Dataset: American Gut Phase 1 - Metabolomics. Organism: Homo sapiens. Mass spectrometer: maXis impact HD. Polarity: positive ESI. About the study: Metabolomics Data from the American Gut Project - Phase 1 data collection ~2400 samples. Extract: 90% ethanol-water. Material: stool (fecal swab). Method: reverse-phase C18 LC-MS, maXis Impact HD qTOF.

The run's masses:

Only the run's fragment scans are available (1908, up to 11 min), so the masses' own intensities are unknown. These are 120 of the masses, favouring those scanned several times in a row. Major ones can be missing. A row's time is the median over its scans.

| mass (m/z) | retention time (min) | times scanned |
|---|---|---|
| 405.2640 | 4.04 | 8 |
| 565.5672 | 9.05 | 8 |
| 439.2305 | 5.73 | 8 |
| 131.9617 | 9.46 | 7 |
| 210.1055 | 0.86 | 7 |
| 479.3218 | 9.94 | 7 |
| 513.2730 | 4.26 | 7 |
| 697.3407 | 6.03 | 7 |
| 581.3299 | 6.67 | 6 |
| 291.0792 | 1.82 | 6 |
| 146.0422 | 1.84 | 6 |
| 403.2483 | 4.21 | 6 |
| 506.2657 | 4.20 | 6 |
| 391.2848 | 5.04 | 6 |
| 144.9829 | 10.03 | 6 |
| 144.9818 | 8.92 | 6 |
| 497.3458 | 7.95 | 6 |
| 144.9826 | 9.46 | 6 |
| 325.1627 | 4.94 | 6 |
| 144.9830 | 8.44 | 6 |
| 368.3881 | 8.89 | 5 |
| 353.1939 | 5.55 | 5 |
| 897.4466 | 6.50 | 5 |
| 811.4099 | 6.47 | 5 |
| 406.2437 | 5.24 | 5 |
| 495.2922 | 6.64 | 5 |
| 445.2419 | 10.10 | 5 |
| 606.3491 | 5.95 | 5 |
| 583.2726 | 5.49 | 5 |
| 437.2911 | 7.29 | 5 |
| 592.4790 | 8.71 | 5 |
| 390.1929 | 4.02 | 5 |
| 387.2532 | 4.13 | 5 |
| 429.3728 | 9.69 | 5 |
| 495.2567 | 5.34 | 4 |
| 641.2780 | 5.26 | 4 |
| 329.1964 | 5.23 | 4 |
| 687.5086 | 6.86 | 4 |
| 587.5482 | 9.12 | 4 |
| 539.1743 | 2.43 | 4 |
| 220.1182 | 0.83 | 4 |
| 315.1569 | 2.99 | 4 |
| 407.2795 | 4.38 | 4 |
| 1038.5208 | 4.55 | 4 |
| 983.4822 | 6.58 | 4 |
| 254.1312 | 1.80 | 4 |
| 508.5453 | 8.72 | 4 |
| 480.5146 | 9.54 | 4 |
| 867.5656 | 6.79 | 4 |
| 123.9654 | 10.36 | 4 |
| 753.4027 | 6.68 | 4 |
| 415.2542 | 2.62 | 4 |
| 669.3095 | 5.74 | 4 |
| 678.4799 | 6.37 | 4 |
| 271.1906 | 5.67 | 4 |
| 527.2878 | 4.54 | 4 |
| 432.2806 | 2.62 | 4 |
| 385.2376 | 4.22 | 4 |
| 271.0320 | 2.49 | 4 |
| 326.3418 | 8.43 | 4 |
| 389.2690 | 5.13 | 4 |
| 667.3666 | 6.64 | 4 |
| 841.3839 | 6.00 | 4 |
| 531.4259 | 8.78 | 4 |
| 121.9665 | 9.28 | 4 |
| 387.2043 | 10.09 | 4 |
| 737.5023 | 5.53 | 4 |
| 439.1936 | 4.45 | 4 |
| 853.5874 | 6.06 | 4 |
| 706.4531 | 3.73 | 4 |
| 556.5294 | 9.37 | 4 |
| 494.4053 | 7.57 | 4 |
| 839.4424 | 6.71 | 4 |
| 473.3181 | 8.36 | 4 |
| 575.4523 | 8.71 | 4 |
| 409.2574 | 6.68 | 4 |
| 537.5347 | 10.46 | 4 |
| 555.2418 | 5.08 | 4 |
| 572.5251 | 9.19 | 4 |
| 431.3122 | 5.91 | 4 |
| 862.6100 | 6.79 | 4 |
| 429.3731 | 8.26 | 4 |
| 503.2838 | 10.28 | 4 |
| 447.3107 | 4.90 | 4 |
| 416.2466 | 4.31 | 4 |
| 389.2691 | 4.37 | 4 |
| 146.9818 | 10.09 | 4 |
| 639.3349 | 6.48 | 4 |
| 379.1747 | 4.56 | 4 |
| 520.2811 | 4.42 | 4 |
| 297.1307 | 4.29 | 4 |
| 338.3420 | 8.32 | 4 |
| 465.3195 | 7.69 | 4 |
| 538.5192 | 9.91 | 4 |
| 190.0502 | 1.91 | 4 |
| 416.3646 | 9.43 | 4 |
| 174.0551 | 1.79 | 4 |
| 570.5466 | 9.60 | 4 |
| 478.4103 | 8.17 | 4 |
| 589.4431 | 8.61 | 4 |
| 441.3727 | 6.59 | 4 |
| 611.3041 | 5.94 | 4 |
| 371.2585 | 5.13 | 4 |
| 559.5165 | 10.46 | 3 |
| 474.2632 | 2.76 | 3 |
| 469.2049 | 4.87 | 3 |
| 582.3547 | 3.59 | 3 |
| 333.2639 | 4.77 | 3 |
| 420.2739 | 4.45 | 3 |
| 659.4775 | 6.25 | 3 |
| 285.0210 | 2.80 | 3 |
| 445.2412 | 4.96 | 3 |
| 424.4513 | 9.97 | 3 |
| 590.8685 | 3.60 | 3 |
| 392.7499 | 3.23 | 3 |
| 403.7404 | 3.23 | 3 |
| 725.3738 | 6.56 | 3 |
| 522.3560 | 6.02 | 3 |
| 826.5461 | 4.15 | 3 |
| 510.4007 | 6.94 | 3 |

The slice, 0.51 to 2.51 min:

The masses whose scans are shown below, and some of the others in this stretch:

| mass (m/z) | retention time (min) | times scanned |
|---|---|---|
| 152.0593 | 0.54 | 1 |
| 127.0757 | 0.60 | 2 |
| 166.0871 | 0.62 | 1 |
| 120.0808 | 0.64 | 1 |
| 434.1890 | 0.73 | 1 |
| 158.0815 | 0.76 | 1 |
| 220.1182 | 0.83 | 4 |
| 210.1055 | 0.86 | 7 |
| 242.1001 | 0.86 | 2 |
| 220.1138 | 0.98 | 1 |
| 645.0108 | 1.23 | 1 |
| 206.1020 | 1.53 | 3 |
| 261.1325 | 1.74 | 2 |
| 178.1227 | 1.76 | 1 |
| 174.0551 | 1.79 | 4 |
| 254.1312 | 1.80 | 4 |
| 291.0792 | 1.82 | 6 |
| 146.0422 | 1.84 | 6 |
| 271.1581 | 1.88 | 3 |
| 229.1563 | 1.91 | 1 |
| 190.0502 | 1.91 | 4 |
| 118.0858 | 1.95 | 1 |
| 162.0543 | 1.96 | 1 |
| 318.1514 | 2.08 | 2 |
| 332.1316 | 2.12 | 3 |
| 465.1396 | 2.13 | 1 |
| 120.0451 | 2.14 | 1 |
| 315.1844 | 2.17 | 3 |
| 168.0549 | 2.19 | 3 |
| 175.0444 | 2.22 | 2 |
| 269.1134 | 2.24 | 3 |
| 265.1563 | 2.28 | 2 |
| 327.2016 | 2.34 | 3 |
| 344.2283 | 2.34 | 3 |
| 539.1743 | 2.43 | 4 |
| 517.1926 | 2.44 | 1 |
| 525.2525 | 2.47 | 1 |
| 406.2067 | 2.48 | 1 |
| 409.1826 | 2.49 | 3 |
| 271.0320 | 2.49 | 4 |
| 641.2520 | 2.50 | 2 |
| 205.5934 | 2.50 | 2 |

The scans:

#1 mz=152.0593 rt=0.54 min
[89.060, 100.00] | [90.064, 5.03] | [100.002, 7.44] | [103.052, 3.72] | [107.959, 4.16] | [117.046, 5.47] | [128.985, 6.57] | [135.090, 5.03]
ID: Small ions: 89.060 C4H9O2+. Commonly read as 89.060 (polyethylene glycol unit), though other structures fit.

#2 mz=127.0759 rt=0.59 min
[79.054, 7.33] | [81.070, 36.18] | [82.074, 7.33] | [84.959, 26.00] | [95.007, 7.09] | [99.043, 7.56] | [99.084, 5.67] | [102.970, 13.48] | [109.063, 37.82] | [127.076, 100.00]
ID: Composition C7H11O2+; not identified further. A better scan would help confirm this.

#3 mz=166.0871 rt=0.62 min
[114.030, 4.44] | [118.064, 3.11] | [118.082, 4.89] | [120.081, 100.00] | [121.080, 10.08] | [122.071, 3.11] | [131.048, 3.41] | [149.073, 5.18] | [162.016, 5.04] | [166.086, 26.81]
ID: [M+H]+ of C9H11NO2; best candidate, uncertain: Phenylalanine, NC(Cc1ccccc1)C(=O)O. A better scan would help confirm this.
Possible structures for C9H11NO2 [M+H]+ (probability): Phenylalanine, NC(Cc1ccccc1)C(=O)O (0.55); something else (0.45)
Peak formulas, by exact mass: 166.086 C9H12NO2+ (precursor); 120.081 C8H10N+ loss of CH2O2

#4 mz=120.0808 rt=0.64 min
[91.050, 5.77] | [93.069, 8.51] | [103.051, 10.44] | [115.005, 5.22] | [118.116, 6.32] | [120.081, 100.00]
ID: Composition C8H10N+; not identified further.

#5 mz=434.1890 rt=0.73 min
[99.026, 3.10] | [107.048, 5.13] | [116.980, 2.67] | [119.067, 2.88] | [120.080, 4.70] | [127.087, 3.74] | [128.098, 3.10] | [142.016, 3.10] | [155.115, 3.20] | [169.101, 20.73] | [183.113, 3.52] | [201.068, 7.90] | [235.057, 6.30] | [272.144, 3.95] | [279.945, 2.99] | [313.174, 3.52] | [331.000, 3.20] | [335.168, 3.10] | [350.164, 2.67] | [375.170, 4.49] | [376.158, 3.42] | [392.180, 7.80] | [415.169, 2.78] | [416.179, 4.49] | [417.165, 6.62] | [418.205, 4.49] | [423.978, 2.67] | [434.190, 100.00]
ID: Precursor loses H2O to 416.179. Candidate ion formulas, none certain: C25H28N3O2S+, score 0.50; C19H29N3NaO7+, score 0.08. The first would be C25H27N3O2S as [M+H]+. Under C25H28N3O2S+: assigned product ions: 417.165 C25H25N2O2S+, 416.179 C25H26N3OS+, 350.164 C24H20N3+, 313.174 C19H25N2S+, 272.144 C20H18N+, 235.057 C16H11S+, 201.068 C8H13N2O2S+, 183.113 C9H15N2O2+, 169.101 C13H13+, 127.087 C6H11N2O+, 120.080 C8H10N+, 99.026 C5H7S+.

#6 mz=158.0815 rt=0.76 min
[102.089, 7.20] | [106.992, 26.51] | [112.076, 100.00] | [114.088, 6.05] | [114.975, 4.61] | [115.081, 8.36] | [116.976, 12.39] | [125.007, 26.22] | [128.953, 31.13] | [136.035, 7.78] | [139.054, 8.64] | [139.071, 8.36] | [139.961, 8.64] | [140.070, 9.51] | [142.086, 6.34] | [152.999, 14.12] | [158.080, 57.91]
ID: Ion C7H12NO3+, likely [M+H]+ of C7H11NO3; structure open.

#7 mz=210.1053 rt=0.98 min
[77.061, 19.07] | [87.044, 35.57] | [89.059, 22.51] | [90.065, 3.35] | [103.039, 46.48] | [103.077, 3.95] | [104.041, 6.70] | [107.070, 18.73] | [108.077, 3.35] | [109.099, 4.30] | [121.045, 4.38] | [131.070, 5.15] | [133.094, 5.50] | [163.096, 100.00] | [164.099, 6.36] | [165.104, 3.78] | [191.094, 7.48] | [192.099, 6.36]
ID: No confident match or formula.

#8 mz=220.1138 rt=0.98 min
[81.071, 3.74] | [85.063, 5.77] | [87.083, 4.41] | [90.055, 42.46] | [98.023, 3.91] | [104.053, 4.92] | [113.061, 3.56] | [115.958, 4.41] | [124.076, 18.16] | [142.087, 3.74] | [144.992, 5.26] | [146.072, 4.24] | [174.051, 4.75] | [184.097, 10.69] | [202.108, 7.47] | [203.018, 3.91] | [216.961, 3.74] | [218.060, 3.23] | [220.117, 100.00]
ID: No confident match or formula.

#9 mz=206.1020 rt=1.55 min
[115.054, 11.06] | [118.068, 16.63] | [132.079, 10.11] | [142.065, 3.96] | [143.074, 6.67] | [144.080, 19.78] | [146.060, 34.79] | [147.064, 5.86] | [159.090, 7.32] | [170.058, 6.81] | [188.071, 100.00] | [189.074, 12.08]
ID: Tentative composition C8H16NO5+. The call may need more than this one scan. Much of the strong signal is not assigned to this ion.

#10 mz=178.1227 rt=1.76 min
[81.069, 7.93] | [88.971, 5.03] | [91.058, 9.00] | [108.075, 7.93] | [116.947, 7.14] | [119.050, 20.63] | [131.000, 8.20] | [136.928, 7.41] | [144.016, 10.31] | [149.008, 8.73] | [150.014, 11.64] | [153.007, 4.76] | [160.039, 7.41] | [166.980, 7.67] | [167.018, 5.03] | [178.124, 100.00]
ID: Tentative composition C11H16NO+.

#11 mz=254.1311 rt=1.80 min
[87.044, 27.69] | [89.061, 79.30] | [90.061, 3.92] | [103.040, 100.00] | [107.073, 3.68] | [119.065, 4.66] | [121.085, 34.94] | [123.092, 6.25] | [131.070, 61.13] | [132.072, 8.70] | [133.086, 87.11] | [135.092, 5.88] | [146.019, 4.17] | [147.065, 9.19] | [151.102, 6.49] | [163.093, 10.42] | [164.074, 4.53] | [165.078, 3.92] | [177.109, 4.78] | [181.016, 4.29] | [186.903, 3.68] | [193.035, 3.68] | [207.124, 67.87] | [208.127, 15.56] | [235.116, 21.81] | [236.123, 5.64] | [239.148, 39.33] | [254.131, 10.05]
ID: Small ions: 123.092 C7H11N2+.

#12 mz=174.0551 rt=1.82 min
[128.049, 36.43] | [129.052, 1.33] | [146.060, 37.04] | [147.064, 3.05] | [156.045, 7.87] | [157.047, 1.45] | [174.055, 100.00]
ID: Ion C10H8NO2+, likely [M+H]+ of C10H7NO2; structure open.
Possible structures for C10H7NO2 [M+H]+ (probability): 2-quinolinecarboxylic acid, O=C(O)c1ccc2ccccc2n1 (0.47); something else (0.53)
Peak formulas, by exact mass: 174.055 C10H8NO2+ (precursor); 156.045 C10H6NO+ loss of H2O; 146.060 C9H8NO+ loss of CO; 128.049 C9H6N+ loss of CH2O2

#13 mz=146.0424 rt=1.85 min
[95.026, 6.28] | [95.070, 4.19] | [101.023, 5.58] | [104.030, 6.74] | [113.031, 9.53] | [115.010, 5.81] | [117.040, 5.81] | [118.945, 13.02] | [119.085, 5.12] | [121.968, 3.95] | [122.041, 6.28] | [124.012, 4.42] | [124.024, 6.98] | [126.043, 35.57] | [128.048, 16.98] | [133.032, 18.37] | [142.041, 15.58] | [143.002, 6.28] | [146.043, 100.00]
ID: No annotation.

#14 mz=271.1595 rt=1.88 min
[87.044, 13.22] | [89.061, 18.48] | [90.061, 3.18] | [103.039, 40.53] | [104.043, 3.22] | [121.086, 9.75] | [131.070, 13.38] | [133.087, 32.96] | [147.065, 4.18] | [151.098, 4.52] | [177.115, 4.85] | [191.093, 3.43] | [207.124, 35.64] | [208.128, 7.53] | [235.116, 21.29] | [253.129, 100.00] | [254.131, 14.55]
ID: Not annotated.

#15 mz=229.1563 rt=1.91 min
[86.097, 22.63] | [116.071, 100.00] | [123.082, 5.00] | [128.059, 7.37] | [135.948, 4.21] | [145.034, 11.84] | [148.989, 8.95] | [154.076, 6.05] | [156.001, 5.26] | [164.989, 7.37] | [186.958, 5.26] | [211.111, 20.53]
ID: Small ions: 116.071 C5H10NO2+, 86.097 C5H12N+. Commonly read as 86.097 (leucine or isoleucine immonium), though other structures fit.

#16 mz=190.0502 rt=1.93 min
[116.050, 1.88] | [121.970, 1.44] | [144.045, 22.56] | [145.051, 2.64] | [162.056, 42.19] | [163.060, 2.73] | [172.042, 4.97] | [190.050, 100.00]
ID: Composition C10H8NO3+; not identified further. A better scan would help confirm this.

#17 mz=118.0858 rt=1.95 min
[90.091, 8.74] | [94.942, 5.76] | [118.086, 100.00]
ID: Tentative composition C5H12NO2+. A better scan would help confirm this.
Peak formulas, by exact mass: 118.086 C5H12NO2+ (precursor); 90.091 C4H12NO+ loss of CO

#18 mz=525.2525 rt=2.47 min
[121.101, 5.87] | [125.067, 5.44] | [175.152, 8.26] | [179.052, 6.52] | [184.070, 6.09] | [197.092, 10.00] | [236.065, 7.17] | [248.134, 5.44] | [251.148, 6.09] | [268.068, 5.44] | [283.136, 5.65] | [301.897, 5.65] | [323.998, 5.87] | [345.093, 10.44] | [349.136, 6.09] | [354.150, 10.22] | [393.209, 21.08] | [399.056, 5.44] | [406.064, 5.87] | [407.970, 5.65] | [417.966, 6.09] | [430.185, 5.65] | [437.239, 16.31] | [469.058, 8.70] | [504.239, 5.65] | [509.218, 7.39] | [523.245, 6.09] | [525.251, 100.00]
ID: Precursor loses C5H8O4 to 393.209. Small ions: 121.101 C9H13+.

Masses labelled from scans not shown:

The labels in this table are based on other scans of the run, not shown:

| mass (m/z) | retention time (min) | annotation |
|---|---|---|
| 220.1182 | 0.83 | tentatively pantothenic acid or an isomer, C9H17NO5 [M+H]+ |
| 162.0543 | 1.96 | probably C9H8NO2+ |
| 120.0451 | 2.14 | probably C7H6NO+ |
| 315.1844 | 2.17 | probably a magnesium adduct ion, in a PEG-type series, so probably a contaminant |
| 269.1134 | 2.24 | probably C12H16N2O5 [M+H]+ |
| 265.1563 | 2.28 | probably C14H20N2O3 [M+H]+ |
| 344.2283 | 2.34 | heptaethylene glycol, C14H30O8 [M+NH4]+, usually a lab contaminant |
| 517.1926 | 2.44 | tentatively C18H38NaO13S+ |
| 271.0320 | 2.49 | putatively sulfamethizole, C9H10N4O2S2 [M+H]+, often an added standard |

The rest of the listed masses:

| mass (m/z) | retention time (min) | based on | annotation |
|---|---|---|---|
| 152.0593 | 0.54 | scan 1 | unknown |
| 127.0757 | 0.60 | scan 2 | probably C7H11O2+ |
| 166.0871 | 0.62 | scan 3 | tentatively Phenylalanine, C9H11NO2 [M+H]+ |
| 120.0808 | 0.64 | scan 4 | probably C8H10N+ |
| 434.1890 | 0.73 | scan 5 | unknown |
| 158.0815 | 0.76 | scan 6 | probably C7H11NO3 [M+H]+ |
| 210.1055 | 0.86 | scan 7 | unknown |
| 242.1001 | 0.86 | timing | probably [M+Na]+ of the molecule that gives 220.1182 (tentatively pantothenic acid or an isomer) |
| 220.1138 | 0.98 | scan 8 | unknown |
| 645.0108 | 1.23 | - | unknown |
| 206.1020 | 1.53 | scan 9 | tentatively C8H16NO5+ (the spectrum may be mixed) |
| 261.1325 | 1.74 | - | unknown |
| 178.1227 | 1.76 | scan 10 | tentatively C11H16NO+ |
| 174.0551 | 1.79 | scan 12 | probably C10H7NO2 [M+H]+ |
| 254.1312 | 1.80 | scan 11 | unknown |
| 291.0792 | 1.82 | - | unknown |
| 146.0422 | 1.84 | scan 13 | unknown |
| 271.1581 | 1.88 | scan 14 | unknown |
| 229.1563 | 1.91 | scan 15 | unknown |
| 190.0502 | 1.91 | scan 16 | probably C10H8NO3+ |
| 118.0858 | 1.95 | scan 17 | tentatively C5H12NO2+ |
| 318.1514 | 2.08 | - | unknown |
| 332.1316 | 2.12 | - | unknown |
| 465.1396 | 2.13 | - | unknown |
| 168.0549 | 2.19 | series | likely a PEG-type polymer or detergent, one of a series with steps of C2H4O |
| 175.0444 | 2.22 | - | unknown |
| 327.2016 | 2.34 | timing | probably [M+H]+ of the molecule that gives 344.2283 (heptaethylene glycol), usually a lab contaminant |
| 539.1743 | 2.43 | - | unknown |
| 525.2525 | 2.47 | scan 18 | unknown |
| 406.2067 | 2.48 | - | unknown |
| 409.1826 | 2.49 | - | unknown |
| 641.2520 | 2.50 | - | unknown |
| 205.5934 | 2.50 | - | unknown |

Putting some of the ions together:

- At 0.83 min, 2 masses probably come from one molecule, tentatively pantothenic acid or an isomer (C9H17NO5): 220.1182 [M+H]+ and 242.1001 [M+Na]+.
- At 2.34 min, 2 masses probably come from one molecule, heptaethylene glycol (C14H30O8), usually a lab contaminant: 344.2283 [M+NH4]+ and 327.2016 [M+H]+.